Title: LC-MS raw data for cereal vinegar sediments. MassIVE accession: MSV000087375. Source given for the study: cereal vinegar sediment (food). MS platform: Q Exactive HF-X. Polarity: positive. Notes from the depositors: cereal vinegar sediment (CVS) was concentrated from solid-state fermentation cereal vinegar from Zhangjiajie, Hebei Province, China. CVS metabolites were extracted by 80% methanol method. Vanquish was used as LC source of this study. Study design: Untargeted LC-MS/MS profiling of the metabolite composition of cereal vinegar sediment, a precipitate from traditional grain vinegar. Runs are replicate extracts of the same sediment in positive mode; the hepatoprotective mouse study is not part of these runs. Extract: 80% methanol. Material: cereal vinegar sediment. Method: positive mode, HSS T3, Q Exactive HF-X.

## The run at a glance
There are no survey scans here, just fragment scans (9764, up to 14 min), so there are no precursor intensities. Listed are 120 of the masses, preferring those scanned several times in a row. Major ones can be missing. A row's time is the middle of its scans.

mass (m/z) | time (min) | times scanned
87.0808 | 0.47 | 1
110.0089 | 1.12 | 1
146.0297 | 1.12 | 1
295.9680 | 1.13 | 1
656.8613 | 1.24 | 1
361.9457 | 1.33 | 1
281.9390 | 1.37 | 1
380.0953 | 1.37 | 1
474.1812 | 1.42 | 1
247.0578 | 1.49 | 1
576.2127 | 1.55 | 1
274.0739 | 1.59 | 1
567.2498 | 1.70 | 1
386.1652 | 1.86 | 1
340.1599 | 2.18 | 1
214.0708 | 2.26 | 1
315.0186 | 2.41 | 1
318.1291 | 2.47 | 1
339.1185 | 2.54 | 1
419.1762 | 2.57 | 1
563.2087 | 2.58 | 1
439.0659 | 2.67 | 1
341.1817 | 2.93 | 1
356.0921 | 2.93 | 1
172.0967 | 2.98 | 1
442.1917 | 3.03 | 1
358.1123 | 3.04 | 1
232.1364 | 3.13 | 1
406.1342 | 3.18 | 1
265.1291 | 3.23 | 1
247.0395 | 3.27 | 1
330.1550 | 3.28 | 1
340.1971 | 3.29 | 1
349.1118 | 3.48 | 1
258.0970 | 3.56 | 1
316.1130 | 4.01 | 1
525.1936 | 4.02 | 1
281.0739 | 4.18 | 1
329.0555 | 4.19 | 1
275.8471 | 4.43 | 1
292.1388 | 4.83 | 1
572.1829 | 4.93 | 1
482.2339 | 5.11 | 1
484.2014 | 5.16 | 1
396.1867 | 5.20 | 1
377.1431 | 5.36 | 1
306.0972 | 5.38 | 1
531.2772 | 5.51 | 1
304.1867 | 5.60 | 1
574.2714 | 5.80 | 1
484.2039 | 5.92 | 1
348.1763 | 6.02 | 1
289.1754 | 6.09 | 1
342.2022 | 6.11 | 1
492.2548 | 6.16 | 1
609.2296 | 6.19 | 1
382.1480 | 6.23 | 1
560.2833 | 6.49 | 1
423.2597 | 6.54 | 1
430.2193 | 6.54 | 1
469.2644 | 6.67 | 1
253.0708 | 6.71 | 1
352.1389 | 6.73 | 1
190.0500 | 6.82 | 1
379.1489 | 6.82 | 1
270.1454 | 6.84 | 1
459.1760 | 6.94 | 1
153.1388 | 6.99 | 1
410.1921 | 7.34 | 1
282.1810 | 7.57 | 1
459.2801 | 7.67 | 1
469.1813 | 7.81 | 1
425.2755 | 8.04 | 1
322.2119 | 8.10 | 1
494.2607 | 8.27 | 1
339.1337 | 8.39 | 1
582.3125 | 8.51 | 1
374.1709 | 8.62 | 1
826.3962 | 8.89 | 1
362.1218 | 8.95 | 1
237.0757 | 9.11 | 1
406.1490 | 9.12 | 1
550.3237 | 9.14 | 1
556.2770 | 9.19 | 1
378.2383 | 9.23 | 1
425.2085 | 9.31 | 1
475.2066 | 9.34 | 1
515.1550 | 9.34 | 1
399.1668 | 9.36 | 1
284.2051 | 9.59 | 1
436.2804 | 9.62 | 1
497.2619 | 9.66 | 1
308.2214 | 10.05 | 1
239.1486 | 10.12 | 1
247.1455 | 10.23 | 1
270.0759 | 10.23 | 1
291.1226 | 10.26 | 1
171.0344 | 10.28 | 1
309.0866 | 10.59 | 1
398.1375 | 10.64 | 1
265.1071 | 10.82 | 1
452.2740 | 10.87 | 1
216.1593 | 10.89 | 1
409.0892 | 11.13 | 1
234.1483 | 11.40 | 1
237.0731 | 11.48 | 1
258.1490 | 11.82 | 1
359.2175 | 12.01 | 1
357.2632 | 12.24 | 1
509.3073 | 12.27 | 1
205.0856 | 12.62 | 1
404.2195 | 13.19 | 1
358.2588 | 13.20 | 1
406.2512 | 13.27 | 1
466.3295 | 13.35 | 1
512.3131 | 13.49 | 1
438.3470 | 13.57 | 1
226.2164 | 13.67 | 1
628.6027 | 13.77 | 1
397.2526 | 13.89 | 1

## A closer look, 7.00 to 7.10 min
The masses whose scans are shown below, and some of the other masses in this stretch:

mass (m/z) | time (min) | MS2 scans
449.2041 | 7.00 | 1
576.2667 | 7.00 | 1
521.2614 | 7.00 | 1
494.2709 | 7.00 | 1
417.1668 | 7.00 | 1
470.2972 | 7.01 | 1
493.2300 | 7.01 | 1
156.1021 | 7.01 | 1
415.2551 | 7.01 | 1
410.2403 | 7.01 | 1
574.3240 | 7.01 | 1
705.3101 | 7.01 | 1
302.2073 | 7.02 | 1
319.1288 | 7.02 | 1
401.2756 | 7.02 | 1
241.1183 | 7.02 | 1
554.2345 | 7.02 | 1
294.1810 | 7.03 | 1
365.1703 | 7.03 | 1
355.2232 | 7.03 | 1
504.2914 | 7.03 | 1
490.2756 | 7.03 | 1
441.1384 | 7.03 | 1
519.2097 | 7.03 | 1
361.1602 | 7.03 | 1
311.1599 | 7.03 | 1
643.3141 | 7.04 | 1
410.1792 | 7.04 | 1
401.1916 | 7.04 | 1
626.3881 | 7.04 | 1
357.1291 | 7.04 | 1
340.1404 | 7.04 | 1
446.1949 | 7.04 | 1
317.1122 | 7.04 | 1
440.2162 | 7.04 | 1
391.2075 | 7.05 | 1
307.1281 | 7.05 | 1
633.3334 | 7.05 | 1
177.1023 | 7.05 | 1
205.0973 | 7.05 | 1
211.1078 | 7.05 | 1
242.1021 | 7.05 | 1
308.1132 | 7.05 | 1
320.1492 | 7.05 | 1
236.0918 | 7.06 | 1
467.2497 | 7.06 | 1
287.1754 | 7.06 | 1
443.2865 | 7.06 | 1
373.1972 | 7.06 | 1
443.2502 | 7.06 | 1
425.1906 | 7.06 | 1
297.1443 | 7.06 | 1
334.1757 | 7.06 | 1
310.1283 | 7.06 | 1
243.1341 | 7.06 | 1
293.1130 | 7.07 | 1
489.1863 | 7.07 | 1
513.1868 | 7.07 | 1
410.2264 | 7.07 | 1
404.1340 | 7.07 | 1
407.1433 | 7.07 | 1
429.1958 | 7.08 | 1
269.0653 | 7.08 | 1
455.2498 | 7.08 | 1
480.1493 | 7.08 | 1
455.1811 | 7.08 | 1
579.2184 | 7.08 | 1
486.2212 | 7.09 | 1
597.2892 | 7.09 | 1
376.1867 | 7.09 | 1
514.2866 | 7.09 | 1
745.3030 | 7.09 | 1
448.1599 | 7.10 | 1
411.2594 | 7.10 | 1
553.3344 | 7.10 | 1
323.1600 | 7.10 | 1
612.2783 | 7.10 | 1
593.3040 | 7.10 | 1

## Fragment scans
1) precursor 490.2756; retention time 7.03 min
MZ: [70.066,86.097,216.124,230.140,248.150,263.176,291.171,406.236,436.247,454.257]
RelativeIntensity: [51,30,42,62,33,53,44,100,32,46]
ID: Likely formula C22H39N3O9 ([M+H]+, ion C22H40N3O9+). Likely class: Carboxylic acids and derivatives.
Assigned peaks: 70.066: C4H8N+ | 86.097: C5H12N+ | 216.124: C10H18NO4+ | 230.140: C11H20NO4+ | 248.150: C11H22NO5+ | 263.176: C15H23N2O2+ | 406.236: C21H32N3O5+ | 436.247: C22H34N3O6+ (3 H2O lost) | 454.257: C22H36N3O7+ (2 H2O lost)

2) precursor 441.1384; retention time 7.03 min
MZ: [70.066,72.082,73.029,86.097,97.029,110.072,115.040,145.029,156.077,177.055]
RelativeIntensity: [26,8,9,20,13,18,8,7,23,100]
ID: By mass alone: 156.077 C6H10N3O2+, 115.040 C5H7O3+, 110.072 C5H8N3+, 97.029 C5H5O2+, 86.097 C5H12N+, 73.029 C3H5O2+, 72.082 C4H10N+, 70.066 C4H8N+. Often a marker: 110.072 (histidine immonium), 86.097 (leucine or isoleucine immonium), 70.066 (proline immonium); isomers are possible. Formula: undetermined. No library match.

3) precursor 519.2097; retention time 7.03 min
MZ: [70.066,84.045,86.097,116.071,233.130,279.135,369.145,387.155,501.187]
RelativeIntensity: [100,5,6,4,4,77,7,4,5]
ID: By mass alone: 86.097 C5H12N+, 84.045 C4H6NO+, 70.066 C4H8N+. Often a marker: 70.066 (proline immonium); isomers are possible. Tentative formulas, best first: C27H32N2NaO7+, score 0.13. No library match.

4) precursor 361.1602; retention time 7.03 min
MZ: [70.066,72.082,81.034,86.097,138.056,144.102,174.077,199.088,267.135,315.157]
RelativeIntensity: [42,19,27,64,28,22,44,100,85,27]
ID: Formula C15H24N2O8 ([M+H]+), rings plus double bonds: 5. No structure assigned.
Assigned peaks: 70.066: C4H8N+ | 72.082: C4H10N+ | 81.034: C5H5O+ | 86.097: C5H12N+ | 138.056: C7H8NO2+ | 144.102: C7H14NO2+ | 174.077: C7H12NO4+ (C8H13NO4 lost) | 199.088: C12H11N2O+ | 267.135: C13H19N2O4+ (C2H6O4 lost) | 315.157: C14H23N2O6+ (CH2O2 lost)

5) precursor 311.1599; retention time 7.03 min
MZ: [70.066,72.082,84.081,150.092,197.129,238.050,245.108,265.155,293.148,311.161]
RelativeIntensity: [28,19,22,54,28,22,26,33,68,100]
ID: Ion formula probably C15H23N2O5+.
Assigned peaks: 70.066: C4H8N+ | 72.082: C4H10N+ | 84.081: C5H10N+ | 150.092: C9H12NO+ (C6H11NO4 lost) | 197.129: C10H17N2O2+ (C5H6O3 lost) | 265.155: C14H21N2O3+ (CH2O2 lost) | 311.161: C15H23N2O5+ (precursor)

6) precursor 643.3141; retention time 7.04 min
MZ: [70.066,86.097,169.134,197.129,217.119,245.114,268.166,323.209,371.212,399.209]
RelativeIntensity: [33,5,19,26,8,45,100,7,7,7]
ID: By mass alone: 169.134 C9H17N2O+, 70.066 C4H8N+. Often a marker: 70.066 (proline immonium); isomers are possible. Formula: undetermined. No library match.

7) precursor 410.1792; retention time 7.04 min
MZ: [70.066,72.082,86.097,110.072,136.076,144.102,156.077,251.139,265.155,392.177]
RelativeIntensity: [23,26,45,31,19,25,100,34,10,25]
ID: By mass alone: 156.077 C6H10N3O2+, 144.102 C7H14NO2+, 136.076 C8H10NO+, 110.072 C5H8N3+, 86.097 C5H12N+, 72.082 C4H10N+, 70.066 C4H8N+. Often a marker: 136.076 (tyrosine immonium), 110.072 (histidine immonium), 86.097 (leucine or isoleucine immonium); isomers are possible. Formula: undetermined. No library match.

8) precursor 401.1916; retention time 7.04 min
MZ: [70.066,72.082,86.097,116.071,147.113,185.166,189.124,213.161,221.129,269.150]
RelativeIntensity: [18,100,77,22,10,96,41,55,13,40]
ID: Neutral losses: C5H8O4 to 269.150, C6H12O6 to 221.129. Tentative formulas, best first: C18H29N2O8+, score 0.65. If C18H29N2O8+: peaks explained: 269.150 C13H21N2O4+, 221.129 C12H17N2O2+, 213.161 C11H21N2O2+, 189.124 C8H17N2O3+, 185.166 C10H21N2O+, 147.113 C6H15N2O2+, 116.071 C5H10NO2+, 86.097 C5H12N+, 72.082 C4H10N+, 70.066 C4H8N+. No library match.

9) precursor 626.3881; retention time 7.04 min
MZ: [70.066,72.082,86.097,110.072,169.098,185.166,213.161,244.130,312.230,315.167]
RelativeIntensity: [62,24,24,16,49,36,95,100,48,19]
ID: Ion formula probably C29H52N7O8+.
Assigned peaks: 70.066: C4H8N+ | 72.082: C4H10N+ | 86.097: C5H12N+ | 110.072: C5H8N3+ | 169.098: C8H13N2O2+ | 185.166: C10H21N2O+ | 213.161: C11H21N2O2+ | 244.130: C10H18N3O4+ | 312.230: C16H30N3O3+ | 315.167: C13H23N4O5+

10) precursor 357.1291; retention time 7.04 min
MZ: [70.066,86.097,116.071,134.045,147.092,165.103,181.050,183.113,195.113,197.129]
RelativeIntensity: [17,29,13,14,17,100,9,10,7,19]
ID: Ion formula probably C15H21N2O8+.
Assigned peaks: 70.066: C4H8N+ | 86.097: C5H12N+ | 116.071: C5H10NO2+ | 134.045: C4H8NO4+ | 147.092: C9H11N2+ | 165.103: C9H13N2O+ (C6H8O7 lost) | 181.050: C9H9O4+ (C6H12N2O4 lost) | 183.113: C9H15N2O2+ (C6H6O6 lost) | 195.113: C10H15N2O2+ (C5H6O6 lost) | 197.129: C10H17N2O2+ (C5H4O6 lost)

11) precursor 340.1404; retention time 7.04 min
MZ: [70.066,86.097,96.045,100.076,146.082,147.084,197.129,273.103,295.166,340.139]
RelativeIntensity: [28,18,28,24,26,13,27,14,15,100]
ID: By mass alone: 146.082 C6H12NO3+, 100.076 C5H10NO+, 96.045 C5H6NO+, 86.097 C5H12N+, 70.066 C4H8N+. Often a marker: 86.097 (leucine or isoleucine immonium), 70.066 (proline immonium); isomers are possible. Formula: undetermined. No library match.

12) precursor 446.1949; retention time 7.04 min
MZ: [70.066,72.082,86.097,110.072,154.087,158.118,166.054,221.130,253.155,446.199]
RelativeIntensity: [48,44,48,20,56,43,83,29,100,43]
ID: By mass alone: 158.118 C8H16NO2+, 154.087 C8H12NO2+, 110.072 C5H8N3+, 86.097 C5H12N+, 72.082 C4H10N+, 70.066 C4H8N+. Often a marker: 110.072 (histidine immonium), 86.097 (leucine or isoleucine immonium), 70.066 (proline immonium); isomers are possible. Tentative formulas, best first: C19H32N3O7S+, score 0.48. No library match.

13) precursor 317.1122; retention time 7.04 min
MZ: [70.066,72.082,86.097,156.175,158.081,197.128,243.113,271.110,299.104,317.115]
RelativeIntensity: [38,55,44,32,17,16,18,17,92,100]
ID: Neutral losses: C2H2O3 to 243.113. Tentative formulas, best first: C16H17N2O5+, score 0.85. If right, neutral C16H16N2O5, [M+H]+. If C16H17N2O5+: assigned ions: 299.104 C16H15N2O4+, 271.110 C15H15N2O3+, 158.081 C7H12NO3+, 72.082 C4H10N+, 70.066 C4H8N+. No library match.

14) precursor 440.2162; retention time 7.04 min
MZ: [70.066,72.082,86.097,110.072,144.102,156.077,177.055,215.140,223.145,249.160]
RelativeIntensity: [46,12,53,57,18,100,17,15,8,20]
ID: By mass alone: 156.077 C6H10N3O2+, 144.102 C7H14NO2+, 110.072 C5H8N3+, 86.097 C5H12N+, 72.082 C4H10N+, 70.066 C4H8N+. Often a marker: 110.072 (histidine immonium), 86.097 (leucine or isoleucine immonium), 70.066 (proline immonium); isomers are possible. Formula: undetermined. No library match.

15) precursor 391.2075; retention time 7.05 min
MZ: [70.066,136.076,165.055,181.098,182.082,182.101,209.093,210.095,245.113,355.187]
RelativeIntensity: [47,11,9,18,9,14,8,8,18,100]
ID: Neutral losses: 2 H2O to 355.187. Tentative formulas, best first: C17H31N2O8+, score 0.85. If right, neutral C17H30N2O8, [M+H]+. If C17H31N2O8+: peaks explained: 355.187 C17H27N2O6+, 245.113 C10H17N2O5+, 209.093 C10H13N2O3+, 182.082 C9H12NO3+, 181.098 C9H13N2O2+, 165.055 C9H9O3+, 136.076 C8H10NO+, 70.066 C4H8N+. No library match.

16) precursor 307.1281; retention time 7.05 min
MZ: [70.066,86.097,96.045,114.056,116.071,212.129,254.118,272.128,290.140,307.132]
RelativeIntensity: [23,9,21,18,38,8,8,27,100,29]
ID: Ion formula probably C15H19N2O5+. A better scan would help confirm this.

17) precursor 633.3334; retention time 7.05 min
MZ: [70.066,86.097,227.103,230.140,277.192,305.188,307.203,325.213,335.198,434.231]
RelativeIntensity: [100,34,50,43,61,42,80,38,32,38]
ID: By mass alone: 86.097 C5H12N+, 70.066 C4H8N+. Often a marker: 86.097 (leucine or isoleucine immonium), 70.066 (proline immonium); isomers are possible. Formula: undetermined. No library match.

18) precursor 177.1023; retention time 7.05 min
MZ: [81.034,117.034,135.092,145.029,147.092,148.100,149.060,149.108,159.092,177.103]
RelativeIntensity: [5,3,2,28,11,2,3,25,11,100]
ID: Likely formula C10H12N2O ([M+H]+, ion C10H13N2O+).
Assigned peaks: 81.034: C5H5O+ (C5H8N2 lost) | 117.034: C8H5O+ (C2H8N2 lost) | 135.092: C8H11N2+ (C2H2O lost) | 147.092: C9H11N2+ (CH2O lost) | 149.108: C9H13N2+ (CO lost) | 159.092: C10H11N2+ (H2O lost) | 177.103: C10H13N2O+ (precursor)

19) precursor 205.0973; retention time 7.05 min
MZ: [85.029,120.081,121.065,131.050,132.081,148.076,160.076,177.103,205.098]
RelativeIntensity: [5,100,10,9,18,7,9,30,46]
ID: Composition C11H13N2O2+; not identified further. Likely class: Carboxylic acids and derivatives.
Assigned peaks: 85.029: C4H5O2+ (C7H8N2 lost) | 120.081: C8H10N+ (C3H3NO2 lost) | 121.065: C8H9O+ (C3H4N2O lost) | 131.050: C9H7O+ (C2H6N2O lost) | 132.081: C9H10N+ (C2H3NO2 lost) | 148.076: C9H10NO+ (C2H3NO lost) | 160.076: C10H10NO+ (CH3NO lost) | 177.103: C10H13N2O+ (CO lost) | 205.098: C11H13N2O2+ (precursor)

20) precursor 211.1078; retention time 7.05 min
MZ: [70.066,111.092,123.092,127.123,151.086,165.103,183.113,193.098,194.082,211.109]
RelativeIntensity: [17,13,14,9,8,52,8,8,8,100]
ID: Composition C10H15N2O3+; not identified further.
Assigned peaks: 70.066: C4H8N+ (C6H7NO3 lost) | 111.092: C6H11N2+ (C4H4O3 lost) | 123.092: C7H11N2+ (C3H4O3 lost) | 127.123: C7H15N2+ (C3O3 lost) | 165.103: C9H13N2O+ (CH2O2 lost) | 183.113: C9H15N2O2+ (CO lost) | 193.098: C10H13N2O2+ (H2O lost) | 194.082: C10H12NO3+ (NH3 lost) | 211.109: C10H15N2O3+ (precursor)

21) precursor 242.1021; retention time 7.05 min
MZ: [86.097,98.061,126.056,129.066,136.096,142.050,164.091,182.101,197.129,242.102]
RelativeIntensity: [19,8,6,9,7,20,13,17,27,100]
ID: By mass alone: 142.050 C6H8NO3+, 126.056 C6H8NO2+, 98.061 C5H8NO+, 86.097 C5H12N+. Often a marker: 86.097 (leucine or isoleucine immonium); isomers are possible. Formula: undetermined. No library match.

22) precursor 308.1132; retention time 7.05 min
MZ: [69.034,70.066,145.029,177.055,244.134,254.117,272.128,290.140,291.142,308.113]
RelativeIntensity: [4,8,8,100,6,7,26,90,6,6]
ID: Ion formula probably C15H18NO6+. A better scan would help confirm this.

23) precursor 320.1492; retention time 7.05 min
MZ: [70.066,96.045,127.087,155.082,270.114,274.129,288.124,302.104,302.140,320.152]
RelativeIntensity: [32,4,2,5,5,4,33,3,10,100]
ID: Likely formula C17H21NO5 ([M+H]+, ion C17H22NO5+).
Assigned peaks: 70.066: C4H8N+ | 96.045: C5H6NO+ | 270.114: C16H16NO3+ | 288.124: C16H18NO4+ (CH4O lost) | 302.140: C17H20NO4+ (H2O lost) | 320.152: C17H22NO5+ (precursor)

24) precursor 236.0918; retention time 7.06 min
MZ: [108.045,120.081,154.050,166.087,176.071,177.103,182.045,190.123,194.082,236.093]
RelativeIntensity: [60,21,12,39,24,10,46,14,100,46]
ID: Composition C12H14NO4+; not identified further.
Assigned peaks: 108.045: C6H6NO+ (C6H8O3 lost) | 120.081: C8H10N+ (C4H4O4 lost) | 154.050: C7H8NO3+ (C5H6O lost) | 166.087: C9H12NO2+ (C3H2O2 lost) | 176.071: C10H10NO2+ (C2H4O2 lost) | 182.045: C8H8NO4+ (C4H6 lost) | 194.082: C10H12NO3+ (C2H2O lost) | 236.093: C12H14NO4+ (precursor)

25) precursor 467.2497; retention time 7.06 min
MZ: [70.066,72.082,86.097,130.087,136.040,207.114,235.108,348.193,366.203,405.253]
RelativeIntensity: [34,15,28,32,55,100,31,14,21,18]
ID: Ion formula probably C22H35N4O7+. This ion alone may not settle the call.
Assigned peaks: 70.066: C4H8N+ | 72.082: C4H10N+ | 86.097: C5H12N+ | 130.087: C6H12NO2+ | 136.040: C7H6NO2+ | 207.114: C11H15N2O2+ | 235.108: C12H15N2O3+ | 348.193: C18H26N3O4+ (C4H9NO3 lost) | 366.203: C18H28N3O5+ (C4H7NO2 lost) | 405.253: C21H33N4O4+ (CH2O3 lost)

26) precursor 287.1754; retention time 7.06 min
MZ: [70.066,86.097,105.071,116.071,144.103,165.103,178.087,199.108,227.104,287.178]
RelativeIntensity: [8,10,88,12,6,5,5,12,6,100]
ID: Ion formula probably C17H23N2O2+.
Assigned peaks: 70.066: C4H8N+ | 86.097: C5H12N+ | 105.071: C8H9+ (C9H14N2O2 lost) | 116.071: C5H10NO2+ (C12H13N lost) | 144.103: C7H14NO2+ (C10H9N lost) | 165.103: C9H13N2O+ (C8H10O lost) | 178.087: C10H12NO2+ (C7H11N lost) | 287.178: C17H23N2O2+ (precursor)

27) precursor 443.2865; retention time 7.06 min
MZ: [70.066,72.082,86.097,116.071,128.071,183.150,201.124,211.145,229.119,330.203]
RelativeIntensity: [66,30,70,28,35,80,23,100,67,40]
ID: Likely formula C21H38N4O6 ([M+H]+, ion C21H39N4O6+). Likely class: Polypeptides.
Assigned peaks: 70.066: C4H8N+ | 72.082: C4H10N+ | 86.097: C5H12N+ | 116.071: C5H10NO2+ | 128.071: C6H10NO2+ | 183.150: C10H19N2O+ | 201.124: C9H17N2O3+ | 211.145: C11H19N2O2+ | 229.119: C10H17N2O4+ | 330.203: C15H28N3O5+ (C6H11NO lost)

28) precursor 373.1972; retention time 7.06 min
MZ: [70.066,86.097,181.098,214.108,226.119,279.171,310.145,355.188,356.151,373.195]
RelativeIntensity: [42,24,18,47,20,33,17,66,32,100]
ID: Neutral losses: H2O to 355.188. Tentative formulas, best first: C17H29N2O7+, score 0.79. If right, neutral C17H28N2O7, [M+H]+. If C17H29N2O7+: assigned ions: 355.188 C17H27N2O6+, 279.171 C15H23N2O3+, 214.108 C10H16NO4+, 181.098 C9H13N2O2+, 86.097 C5H12N+, 70.066 C4H8N+. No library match.

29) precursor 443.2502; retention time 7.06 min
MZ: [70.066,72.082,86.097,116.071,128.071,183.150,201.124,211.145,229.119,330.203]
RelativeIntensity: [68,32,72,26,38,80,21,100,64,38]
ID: Likely formula C20H34N4O7 ([M+H]+, ion C20H35N4O7+).
Assigned peaks: 70.066: C4H8N+ | 72.082: C4H10N+ | 86.097: C5H12N+ | 116.071: C5H10NO2+ | 128.071: C6H10NO2+ | 183.150: C10H19N2O+ | 201.124: C9H17N2O3+ | 211.145: C11H19N2O2+ | 229.119: C10H17N2O4+ | 330.203: C15H28N3O5+ (C5H7NO2 lost)

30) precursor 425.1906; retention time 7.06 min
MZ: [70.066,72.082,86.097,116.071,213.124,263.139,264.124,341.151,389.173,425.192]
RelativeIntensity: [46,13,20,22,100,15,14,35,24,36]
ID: Neutral losses: C6H10O5 to 263.139. By mass alone: 116.071 C5H10NO2+, 86.097 C5H12N+, 72.082 C4H10N+, 70.066 C4H8N+. Often a marker: 86.097 (leucine or isoleucine immonium), 70.066 (proline immonium); isomers are possible. Tentative formulas, best first: C20H29N2O8+, score 0.08. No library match.

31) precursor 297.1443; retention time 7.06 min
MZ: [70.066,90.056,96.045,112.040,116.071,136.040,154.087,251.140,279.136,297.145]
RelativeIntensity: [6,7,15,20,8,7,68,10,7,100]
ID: Composition C14H21N2O5+; not identified further.
Assigned peaks: 70.066: C4H8N+ | 90.056: C3H8NO2+ | 96.045: C5H6NO+ | 112.040: C5H6NO2+ (C9H15NO3 lost) | 116.071: C5H10NO2+ (C9H11NO3 lost) | 136.040: C7H6NO2+ (C7H15NO3 lost) | 154.087: C8H12NO2+ (C6H9NO3 lost) | 251.140: C13H19N2O3+ (CH2O2 lost) | 279.136: C14H19N2O4+ (H2O lost) | 297.145: C14H21N2O5+ (precursor)

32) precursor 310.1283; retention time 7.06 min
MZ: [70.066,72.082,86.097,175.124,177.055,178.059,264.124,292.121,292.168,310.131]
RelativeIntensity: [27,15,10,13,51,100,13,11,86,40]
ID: Likely formula C15H19NO6 ([M+H]+, ion C15H20NO6+).

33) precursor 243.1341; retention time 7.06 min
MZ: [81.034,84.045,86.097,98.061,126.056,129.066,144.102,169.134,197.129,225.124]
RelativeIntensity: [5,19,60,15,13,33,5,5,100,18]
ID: Composition C11H19N2O4+; not identified further. Likely class: Carboxylic acids and derivatives. Possibly formed in the source.
Assigned peaks: 81.034: C5H5O+ (C6H14N2O3 lost) | 84.045: C4H6NO+ (C7H13NO3 lost) | 86.097: C5H12N+ (C6H7NO4 lost) | 98.061: C5H8NO+ (C6H11NO3 lost) | 126.056: C6H8NO2+ (C5H11NO2 lost) | 129.066: C5H9N2O2+ (C6H10O2 lost) | 144.102: C7H14NO2+ (C4H5NO2 lost) | 169.134: C9H17N2O+ (C2H2O3 lost) | 197.129: C10H17N2O2+ (CH2O2 lost) | 225.124: C11H17N2O3+ (H2O lost)

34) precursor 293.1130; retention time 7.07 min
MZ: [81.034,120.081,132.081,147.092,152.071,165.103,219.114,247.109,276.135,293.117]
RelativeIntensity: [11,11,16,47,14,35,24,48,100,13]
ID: Ion formula probably C14H17N2O5+.
Assigned peaks: 81.034: C5H5O+ | 120.081: C8H10N+ (C6H7NO5 lost) | 132.081: C9H10N+ (C5H7NO5 lost) | 147.092: C9H11N2+ (C5H6O5 lost) | 152.071: C8H10NO2+ (C6H7NO3 lost) | 165.103: C9H13N2O+ (C5H4O4 lost) | 219.114: C12H15N2O2+ (C2H2O3 lost) | 247.109: C13H15N2O3+ (CH2O2 lost) | 293.117: C14H17N2O5+ (precursor)

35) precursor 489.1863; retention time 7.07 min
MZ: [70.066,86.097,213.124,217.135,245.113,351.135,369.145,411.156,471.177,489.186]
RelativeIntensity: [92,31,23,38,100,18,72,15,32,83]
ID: Neutral losses: H2O to 471.177. By mass alone: 86.097 C5H12N+, 70.066 C4H8N+. Often a marker: 86.097 (leucine or isoleucine immonium), 70.066 (proline immonium); isomers are possible. Formula: undetermined. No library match.

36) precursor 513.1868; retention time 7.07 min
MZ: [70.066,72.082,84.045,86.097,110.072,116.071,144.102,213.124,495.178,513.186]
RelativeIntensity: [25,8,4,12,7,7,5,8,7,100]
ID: Neutral losses: H2O to 495.178. By mass alone: 116.071 C5H10NO2+, 110.072 C5H8N3+, 86.097 C5H12N+, 84.045 C4H6NO+, 72.082 C4H10N+, 70.066 C4H8N+. Often a marker: 110.072 (histidine immonium), 86.097 (leucine or isoleucine immonium), 84.045 (glutamate or glutamine fragment); isomers are possible. Formula: undetermined. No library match.

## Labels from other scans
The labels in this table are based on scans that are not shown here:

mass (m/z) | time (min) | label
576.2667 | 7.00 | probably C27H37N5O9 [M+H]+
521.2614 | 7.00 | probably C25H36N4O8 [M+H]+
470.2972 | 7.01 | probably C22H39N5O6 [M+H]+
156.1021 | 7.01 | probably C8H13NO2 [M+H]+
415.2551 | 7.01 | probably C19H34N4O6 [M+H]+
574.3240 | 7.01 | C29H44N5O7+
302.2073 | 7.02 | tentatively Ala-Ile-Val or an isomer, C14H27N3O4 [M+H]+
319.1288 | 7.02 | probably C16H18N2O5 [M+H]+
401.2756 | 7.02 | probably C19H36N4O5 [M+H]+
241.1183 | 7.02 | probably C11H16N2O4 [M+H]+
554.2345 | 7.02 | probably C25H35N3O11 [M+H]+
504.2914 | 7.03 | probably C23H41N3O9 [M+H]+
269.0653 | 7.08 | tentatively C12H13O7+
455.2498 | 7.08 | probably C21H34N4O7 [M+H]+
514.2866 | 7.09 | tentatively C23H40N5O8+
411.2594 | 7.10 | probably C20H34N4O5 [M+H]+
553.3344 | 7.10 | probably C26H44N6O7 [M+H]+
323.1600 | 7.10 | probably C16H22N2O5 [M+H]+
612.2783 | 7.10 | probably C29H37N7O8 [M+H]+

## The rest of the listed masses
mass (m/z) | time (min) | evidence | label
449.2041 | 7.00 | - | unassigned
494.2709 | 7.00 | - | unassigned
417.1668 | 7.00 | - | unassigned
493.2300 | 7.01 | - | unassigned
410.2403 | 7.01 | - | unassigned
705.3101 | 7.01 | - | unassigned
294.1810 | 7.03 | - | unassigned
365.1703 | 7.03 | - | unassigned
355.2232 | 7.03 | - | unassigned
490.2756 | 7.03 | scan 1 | probably C22H39N3O9 [M+H]+
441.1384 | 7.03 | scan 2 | unassigned
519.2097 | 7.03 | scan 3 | unassigned
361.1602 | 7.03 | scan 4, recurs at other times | probably C15H24N2O8 [M+H]+ (perhaps background, or a peak's tail)
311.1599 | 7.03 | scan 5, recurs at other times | tentatively C15H23N2O5+ (perhaps background, or a peak's tail)
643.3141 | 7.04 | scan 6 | unassigned
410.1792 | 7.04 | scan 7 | unassigned
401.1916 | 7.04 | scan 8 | unassigned
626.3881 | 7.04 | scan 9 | tentatively C29H52N7O8+
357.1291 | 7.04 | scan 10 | tentatively C15H21N2O8+
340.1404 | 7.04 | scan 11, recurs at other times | unassigned (perhaps background, or a peak's tail)
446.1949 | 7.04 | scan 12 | unassigned
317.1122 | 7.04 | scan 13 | unassigned
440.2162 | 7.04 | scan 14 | unassigned
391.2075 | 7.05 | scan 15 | unassigned
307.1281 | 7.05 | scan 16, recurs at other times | tentatively C15H19N2O5+ (perhaps background, or a peak's tail)
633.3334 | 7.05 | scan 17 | unassigned
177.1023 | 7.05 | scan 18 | probably C10H12N2O [M+H]+
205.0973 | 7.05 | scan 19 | C11H13N2O2+
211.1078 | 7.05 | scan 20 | C10H15N2O3+
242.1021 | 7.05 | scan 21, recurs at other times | unassigned (perhaps background, or a peak's tail)
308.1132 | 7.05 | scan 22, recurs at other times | tentatively C15H18NO6+ (perhaps background, or a peak's tail)
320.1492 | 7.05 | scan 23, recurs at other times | probably C17H21NO5 [M+H]+ (perhaps background, or a peak's tail)
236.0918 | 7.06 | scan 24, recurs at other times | C12H14NO4+ (perhaps background, or a peak's tail)
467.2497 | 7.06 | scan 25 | tentatively C22H35N4O7+
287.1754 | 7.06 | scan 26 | tentatively C17H23N2O2+
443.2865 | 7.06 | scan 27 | probably C21H38N4O6 [M+H]+
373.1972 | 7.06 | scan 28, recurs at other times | unassigned (perhaps background, or a peak's tail)
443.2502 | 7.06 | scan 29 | probably C20H34N4O7 [M+H]+
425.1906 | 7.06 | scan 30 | unassigned
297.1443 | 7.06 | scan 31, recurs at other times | C14H21N2O5+ (perhaps background, or a peak's tail)
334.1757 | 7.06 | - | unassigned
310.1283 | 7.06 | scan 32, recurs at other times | probably C15H19NO6 [M+H]+ (perhaps background, or a peak's tail)
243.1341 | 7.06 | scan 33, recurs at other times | C11H19N2O4+ (perhaps background, or a peak's tail)
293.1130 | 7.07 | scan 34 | tentatively C14H17N2O5+
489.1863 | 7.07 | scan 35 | unassigned
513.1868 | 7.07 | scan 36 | unassigned
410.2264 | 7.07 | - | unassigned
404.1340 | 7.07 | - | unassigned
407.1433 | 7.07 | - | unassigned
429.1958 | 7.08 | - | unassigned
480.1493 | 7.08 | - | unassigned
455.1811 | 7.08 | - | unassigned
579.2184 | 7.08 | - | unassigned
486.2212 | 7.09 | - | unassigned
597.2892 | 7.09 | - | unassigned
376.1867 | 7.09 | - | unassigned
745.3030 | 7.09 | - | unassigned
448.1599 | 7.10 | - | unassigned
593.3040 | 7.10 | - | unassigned